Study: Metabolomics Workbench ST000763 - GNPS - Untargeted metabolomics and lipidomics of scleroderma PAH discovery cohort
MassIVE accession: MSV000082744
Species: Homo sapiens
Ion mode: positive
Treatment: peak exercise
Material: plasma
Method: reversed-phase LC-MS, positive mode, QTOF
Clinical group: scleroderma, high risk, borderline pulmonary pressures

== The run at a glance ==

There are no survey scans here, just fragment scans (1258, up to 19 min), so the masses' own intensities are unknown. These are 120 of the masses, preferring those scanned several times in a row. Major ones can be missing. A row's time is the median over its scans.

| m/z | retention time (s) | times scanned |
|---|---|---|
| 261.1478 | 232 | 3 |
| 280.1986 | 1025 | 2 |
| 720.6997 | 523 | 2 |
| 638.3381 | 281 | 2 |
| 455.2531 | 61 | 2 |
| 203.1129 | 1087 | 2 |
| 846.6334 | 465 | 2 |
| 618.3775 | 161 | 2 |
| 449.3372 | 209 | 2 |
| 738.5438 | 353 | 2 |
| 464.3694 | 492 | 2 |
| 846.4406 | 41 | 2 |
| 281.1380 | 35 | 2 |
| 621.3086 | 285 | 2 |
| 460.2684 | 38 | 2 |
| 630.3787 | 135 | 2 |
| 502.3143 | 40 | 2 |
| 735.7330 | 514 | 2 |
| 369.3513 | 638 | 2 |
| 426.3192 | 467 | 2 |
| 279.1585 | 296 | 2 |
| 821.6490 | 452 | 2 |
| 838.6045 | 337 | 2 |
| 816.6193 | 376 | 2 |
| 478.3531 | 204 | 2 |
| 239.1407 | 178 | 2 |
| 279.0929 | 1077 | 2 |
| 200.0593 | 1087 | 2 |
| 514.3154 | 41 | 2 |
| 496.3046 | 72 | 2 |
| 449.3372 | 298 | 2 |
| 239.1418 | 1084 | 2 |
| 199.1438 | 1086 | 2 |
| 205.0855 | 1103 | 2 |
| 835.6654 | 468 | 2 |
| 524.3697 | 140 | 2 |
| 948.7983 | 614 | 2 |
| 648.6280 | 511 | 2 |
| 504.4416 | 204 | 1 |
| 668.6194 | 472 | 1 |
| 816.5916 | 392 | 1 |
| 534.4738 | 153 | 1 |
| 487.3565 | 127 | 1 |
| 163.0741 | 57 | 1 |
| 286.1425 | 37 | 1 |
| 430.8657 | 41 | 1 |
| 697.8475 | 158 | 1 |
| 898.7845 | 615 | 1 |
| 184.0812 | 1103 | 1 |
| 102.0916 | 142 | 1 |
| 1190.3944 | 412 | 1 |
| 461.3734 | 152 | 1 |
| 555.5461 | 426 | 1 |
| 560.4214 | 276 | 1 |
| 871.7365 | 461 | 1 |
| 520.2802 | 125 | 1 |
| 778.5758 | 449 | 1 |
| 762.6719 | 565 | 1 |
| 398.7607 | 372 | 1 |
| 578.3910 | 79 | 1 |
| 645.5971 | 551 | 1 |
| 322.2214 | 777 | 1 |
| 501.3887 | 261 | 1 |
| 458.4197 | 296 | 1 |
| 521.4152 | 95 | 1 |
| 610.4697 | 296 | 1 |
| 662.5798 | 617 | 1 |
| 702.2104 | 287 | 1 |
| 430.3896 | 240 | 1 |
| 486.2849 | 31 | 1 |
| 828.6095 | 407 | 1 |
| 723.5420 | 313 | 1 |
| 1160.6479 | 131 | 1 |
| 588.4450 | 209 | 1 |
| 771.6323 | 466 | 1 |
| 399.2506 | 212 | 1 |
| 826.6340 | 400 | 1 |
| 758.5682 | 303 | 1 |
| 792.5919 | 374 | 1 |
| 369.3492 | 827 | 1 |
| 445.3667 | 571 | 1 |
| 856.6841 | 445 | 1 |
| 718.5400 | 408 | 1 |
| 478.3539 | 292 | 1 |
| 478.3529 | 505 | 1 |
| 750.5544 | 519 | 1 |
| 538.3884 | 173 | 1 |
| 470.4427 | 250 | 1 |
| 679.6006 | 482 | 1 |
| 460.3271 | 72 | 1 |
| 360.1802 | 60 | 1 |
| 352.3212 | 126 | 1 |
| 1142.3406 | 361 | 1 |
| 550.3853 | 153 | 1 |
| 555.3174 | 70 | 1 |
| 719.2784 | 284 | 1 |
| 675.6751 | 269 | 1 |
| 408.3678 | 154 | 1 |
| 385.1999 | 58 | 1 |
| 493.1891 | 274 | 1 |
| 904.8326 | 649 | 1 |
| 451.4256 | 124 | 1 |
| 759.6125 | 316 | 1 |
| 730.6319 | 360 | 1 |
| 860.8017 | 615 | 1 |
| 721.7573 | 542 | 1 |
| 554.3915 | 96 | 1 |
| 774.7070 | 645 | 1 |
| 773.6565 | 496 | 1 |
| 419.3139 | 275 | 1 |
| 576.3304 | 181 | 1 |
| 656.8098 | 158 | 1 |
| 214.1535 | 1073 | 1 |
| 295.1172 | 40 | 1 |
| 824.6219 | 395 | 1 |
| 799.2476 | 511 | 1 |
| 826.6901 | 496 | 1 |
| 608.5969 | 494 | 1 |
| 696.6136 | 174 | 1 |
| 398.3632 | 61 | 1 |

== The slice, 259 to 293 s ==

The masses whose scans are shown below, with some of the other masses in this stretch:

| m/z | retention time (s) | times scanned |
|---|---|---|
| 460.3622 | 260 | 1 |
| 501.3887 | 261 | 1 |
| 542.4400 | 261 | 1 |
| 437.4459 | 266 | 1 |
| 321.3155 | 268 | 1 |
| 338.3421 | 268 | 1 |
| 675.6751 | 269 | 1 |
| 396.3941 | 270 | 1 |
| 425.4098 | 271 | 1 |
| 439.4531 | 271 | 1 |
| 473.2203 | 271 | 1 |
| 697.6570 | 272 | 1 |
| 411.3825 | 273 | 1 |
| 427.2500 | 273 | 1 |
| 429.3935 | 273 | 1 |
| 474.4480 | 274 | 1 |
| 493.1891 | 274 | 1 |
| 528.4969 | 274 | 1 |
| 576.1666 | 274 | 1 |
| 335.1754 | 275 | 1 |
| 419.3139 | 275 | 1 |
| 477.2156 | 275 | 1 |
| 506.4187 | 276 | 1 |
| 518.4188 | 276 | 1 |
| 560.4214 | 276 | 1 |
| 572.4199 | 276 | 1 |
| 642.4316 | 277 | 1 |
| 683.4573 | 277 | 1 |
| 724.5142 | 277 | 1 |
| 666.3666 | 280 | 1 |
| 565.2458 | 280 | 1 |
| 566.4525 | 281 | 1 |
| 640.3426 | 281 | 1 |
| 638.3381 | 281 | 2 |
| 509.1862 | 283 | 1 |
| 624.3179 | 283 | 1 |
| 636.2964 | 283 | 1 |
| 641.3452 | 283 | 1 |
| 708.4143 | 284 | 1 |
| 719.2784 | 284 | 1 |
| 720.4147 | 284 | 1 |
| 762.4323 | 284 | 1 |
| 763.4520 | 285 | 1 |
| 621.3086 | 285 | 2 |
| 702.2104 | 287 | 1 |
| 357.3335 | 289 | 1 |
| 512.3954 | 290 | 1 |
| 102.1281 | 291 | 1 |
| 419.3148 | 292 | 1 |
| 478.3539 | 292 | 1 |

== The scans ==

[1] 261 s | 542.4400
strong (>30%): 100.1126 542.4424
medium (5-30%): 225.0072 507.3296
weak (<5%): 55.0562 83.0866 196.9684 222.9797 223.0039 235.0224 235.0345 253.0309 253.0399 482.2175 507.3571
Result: Low-mass fragments fit 100.1126 C6H14N+, 83.0866 C6H11+.

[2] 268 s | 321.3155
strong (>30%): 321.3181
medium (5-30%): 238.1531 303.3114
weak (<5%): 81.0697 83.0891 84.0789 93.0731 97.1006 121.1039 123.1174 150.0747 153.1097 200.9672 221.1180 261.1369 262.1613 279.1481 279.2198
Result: Low-mass fragments fit 123.1174 C9H15+, 97.1006 C7H13+, 81.0697 C6H9+.

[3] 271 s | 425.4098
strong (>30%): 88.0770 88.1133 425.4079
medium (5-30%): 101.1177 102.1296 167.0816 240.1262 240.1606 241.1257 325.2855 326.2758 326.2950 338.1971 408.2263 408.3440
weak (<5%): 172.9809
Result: Low-mass fragments fit 88.1133 C5H14N+, 88.0770 C4H10NO+. Candidate ion formulas, none certain: C26H53N2O2+, score 0.39.

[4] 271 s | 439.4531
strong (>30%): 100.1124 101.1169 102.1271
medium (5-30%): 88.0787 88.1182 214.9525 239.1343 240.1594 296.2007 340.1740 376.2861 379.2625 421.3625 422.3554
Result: Low-mass fragments fit 102.1271 C6H16N+, 100.1124 C6H14N+.

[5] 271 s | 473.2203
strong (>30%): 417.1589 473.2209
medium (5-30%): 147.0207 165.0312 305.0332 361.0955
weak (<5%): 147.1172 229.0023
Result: Neutral losses: C4H8 to 417.1589. Candidate ion formulas, none certain: C23H39O6P2+, score 0.21.

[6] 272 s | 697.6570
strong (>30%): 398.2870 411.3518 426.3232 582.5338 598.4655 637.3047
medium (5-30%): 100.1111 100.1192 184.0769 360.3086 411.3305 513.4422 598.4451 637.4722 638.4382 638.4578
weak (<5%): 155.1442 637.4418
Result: Ion formula probably C44H86N2NaO2+. This scan alone may not settle the call.

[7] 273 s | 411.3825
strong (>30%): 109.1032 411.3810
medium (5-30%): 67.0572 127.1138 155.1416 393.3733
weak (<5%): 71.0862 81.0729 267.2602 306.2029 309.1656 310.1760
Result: Ion formula probably C26H51O3+. This scan alone may not settle the call.

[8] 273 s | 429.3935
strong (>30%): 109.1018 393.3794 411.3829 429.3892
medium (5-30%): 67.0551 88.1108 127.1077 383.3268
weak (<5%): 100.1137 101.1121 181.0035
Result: Ion formula probably C26H53O4+. This ion alone may not settle the call.
Peaks: 67.0551 = C5H7+; 109.1018 = C8H13+; 411.3829 = C26H51O3+

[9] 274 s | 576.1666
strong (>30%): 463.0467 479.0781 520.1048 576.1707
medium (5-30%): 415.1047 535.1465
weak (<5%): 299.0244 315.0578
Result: Neutral losses: C4H8 to 520.1048. Candidate ion formulas, none certain: C25H31NNaO13+, score 0.22.

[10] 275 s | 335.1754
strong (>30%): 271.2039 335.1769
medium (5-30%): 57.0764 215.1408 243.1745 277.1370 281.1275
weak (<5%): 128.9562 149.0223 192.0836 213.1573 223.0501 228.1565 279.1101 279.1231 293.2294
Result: Ion formula probably C19H28O3P+. Possibly formed in the source.

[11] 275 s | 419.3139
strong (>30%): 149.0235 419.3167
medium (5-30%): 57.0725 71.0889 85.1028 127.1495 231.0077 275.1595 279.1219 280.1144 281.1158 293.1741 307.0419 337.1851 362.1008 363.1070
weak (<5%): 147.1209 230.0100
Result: Composition C26H43O4+; not identified further. This scan alone may not settle the call.

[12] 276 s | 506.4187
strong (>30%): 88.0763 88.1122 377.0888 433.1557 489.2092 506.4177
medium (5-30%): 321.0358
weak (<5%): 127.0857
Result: Low-mass fragments fit 88.1122 C5H14N+, 88.0763 C4H10NO+.

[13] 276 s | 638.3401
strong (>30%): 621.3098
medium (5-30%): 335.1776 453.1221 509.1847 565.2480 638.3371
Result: Ion formula probably C33H54NO7P2+.
Peaks: 453.1221 = C21H27O7P2+; 509.1847 = C25H35O7P2+; 565.2480 = C29H43O7P2+; 621.3098 = C33H51O7P2+; 638.3371 = C33H54NO7P2+ (precursor)
Chance of each structure for C33H50O7P2 [M+NH4]+: CC(C)(C)c1ccc(OP2OCC3(CO2)COP(=O)(Oc2ccc(C(C)(C)C)cc2C(C)(C)C)OC3)c(C(C)(C)C)c1: 39%; none of these: 61%

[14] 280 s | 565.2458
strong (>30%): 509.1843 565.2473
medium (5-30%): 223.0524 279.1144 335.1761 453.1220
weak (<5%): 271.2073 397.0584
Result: Ion formula probably C29H43O7P2+.
Peaks: 223.0524 = C11H12O3P+; 271.2073 = C19H27O+; 397.0584 = C17H19O7P2+; 453.1220 = C21H27O7P2+; 509.1843 = C25H35O7P2+; 565.2473 = C29H43O7P2+ (precursor)

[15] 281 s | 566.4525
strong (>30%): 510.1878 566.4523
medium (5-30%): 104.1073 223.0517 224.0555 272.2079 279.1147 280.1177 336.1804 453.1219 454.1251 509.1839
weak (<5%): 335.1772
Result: Ion formula probably C30H65NO6P+.

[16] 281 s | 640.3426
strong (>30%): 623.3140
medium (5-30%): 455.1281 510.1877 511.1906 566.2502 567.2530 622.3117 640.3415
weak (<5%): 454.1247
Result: Unknown.

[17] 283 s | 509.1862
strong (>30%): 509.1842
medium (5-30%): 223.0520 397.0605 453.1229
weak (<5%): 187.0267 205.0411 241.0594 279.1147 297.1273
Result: Likely metal adduct ion.

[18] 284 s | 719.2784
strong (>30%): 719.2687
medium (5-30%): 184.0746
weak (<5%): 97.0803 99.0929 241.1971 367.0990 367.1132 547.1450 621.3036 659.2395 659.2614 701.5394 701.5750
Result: Neutral losses: C2H4O2 to 659.2614. Low-mass fragments fit 99.0929 C5H11N2+.

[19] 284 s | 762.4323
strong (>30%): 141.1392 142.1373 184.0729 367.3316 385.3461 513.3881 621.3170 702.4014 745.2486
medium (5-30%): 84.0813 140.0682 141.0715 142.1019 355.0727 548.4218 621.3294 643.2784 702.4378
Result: Low-mass fragments fit 141.1392 C8H17N2+, 84.0813 C5H10N+.

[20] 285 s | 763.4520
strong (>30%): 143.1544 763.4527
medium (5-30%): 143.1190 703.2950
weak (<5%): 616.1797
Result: Low-mass fragments fit 143.1544 C8H19N2+, 143.1190 C7H15N2O+.

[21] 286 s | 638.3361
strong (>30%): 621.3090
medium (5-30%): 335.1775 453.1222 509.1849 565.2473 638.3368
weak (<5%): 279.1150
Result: Ion formula probably C33H54NO7P2+.
Peaks: 279.1150 = C15H20O3P+; 453.1222 = C21H27O7P2+; 509.1849 = C25H35O7P2+; 565.2473 = C29H43O7P2+; 621.3090 = C33H51O7P2+; 638.3368 = C33H54NO7P2+ (precursor)
Chance of each structure for C33H50O7P2 [M+NH4]+: CC(C)(C)c1ccc(OP2OCC3(CO2)COP(=O)(Oc2ccc(C(C)(C)C)cc2C(C)(C)C)OC3)c(C(C)(C)C)c1: 39%; none of these: 61%

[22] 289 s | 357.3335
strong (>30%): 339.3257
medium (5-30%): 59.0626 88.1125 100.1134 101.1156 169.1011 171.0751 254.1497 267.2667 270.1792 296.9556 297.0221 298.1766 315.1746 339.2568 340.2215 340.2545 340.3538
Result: Ion formula probably C22H45O3+. This scan alone may not settle the call.
Peaks: 339.3257 = C22H43O2+
Chance of each structure for C22H44O3 [M+H]+: 3-hydroxybutyl octadecanoate, CCCCCCCCCCCCCCCCCC(=O)OCCC(C)O: 10%; none of these: 90%

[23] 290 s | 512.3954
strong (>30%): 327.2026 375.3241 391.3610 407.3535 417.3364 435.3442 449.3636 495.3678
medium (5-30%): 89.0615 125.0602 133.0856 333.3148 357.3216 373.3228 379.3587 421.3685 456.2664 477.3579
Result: Ion formula probably C29H54NO6+.
Peaks: 125.0602 = C7H9O2+; 327.2026 = C17H29NO5+•; 333.3148 = C23H41O+; 375.3241 = C25H43O2+; 379.3587 = C25H47O2+; 407.3535 = C26H47O3+; 417.3364 = C27H45O3+; 421.3685 = C27H49O3+; 449.3636 = C28H49O4+; 477.3579 = C29H49O5+; 495.3678 = C29H51O6+

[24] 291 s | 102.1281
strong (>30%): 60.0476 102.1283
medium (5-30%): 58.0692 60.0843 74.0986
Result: Ion formula probably C6H16N+.

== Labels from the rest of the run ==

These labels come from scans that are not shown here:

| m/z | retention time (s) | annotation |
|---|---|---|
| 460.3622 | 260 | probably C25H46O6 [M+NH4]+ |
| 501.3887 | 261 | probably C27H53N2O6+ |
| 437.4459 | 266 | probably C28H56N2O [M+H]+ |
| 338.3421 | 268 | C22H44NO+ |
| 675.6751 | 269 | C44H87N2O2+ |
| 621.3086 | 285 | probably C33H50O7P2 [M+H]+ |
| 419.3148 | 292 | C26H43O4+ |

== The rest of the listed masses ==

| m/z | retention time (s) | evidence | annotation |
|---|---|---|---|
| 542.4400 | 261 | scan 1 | not assigned |
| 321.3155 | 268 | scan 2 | not assigned |
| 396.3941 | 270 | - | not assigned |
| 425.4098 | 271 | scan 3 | not assigned |
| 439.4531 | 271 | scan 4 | not assigned |
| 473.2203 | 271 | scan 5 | not assigned |
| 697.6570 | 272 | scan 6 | tentatively C44H86N2NaO2+ |
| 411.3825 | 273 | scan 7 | tentatively C26H51O3+ |
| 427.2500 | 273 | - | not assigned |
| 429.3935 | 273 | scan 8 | tentatively C26H53O4+ |
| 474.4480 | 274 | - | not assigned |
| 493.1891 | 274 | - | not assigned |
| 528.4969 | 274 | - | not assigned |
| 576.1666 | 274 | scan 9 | not assigned |
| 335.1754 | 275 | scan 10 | tentatively C19H28O3P+ |
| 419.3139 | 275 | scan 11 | probably C26H43O4+ |
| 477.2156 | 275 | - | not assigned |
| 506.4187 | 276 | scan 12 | not assigned |
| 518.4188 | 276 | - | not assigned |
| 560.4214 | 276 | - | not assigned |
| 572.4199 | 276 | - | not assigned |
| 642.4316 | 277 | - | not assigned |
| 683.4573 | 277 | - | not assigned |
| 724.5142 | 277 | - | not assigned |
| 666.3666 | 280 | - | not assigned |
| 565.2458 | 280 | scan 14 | tentatively C29H43O7P2+ |
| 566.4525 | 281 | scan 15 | tentatively C30H65NO6P+ |
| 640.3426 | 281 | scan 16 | not assigned |
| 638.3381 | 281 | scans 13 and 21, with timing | probably [M+NH4]+ of the molecule that gives 621.3086 (C33H50O7P2) |
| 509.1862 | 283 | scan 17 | probably a metal adduct ion |
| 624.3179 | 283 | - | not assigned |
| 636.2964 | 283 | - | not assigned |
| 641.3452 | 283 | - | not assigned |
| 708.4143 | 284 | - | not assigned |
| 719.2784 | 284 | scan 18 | not assigned |
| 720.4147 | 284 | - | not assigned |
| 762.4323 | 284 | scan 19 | not assigned |
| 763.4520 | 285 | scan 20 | not assigned |
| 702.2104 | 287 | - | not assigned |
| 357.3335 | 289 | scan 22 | tentatively C22H45O3+ |
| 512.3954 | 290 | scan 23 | tentatively C29H54NO6+ |
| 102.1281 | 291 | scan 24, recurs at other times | tentatively C6H16N+ (perhaps background, or a peak's tail) |
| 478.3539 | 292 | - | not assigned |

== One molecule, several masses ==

- At 285 s, 2 masses probably come from one molecule, C33H50O7P2: 621.3086 [M+H]+ and 638.3381 [M+NH4]+.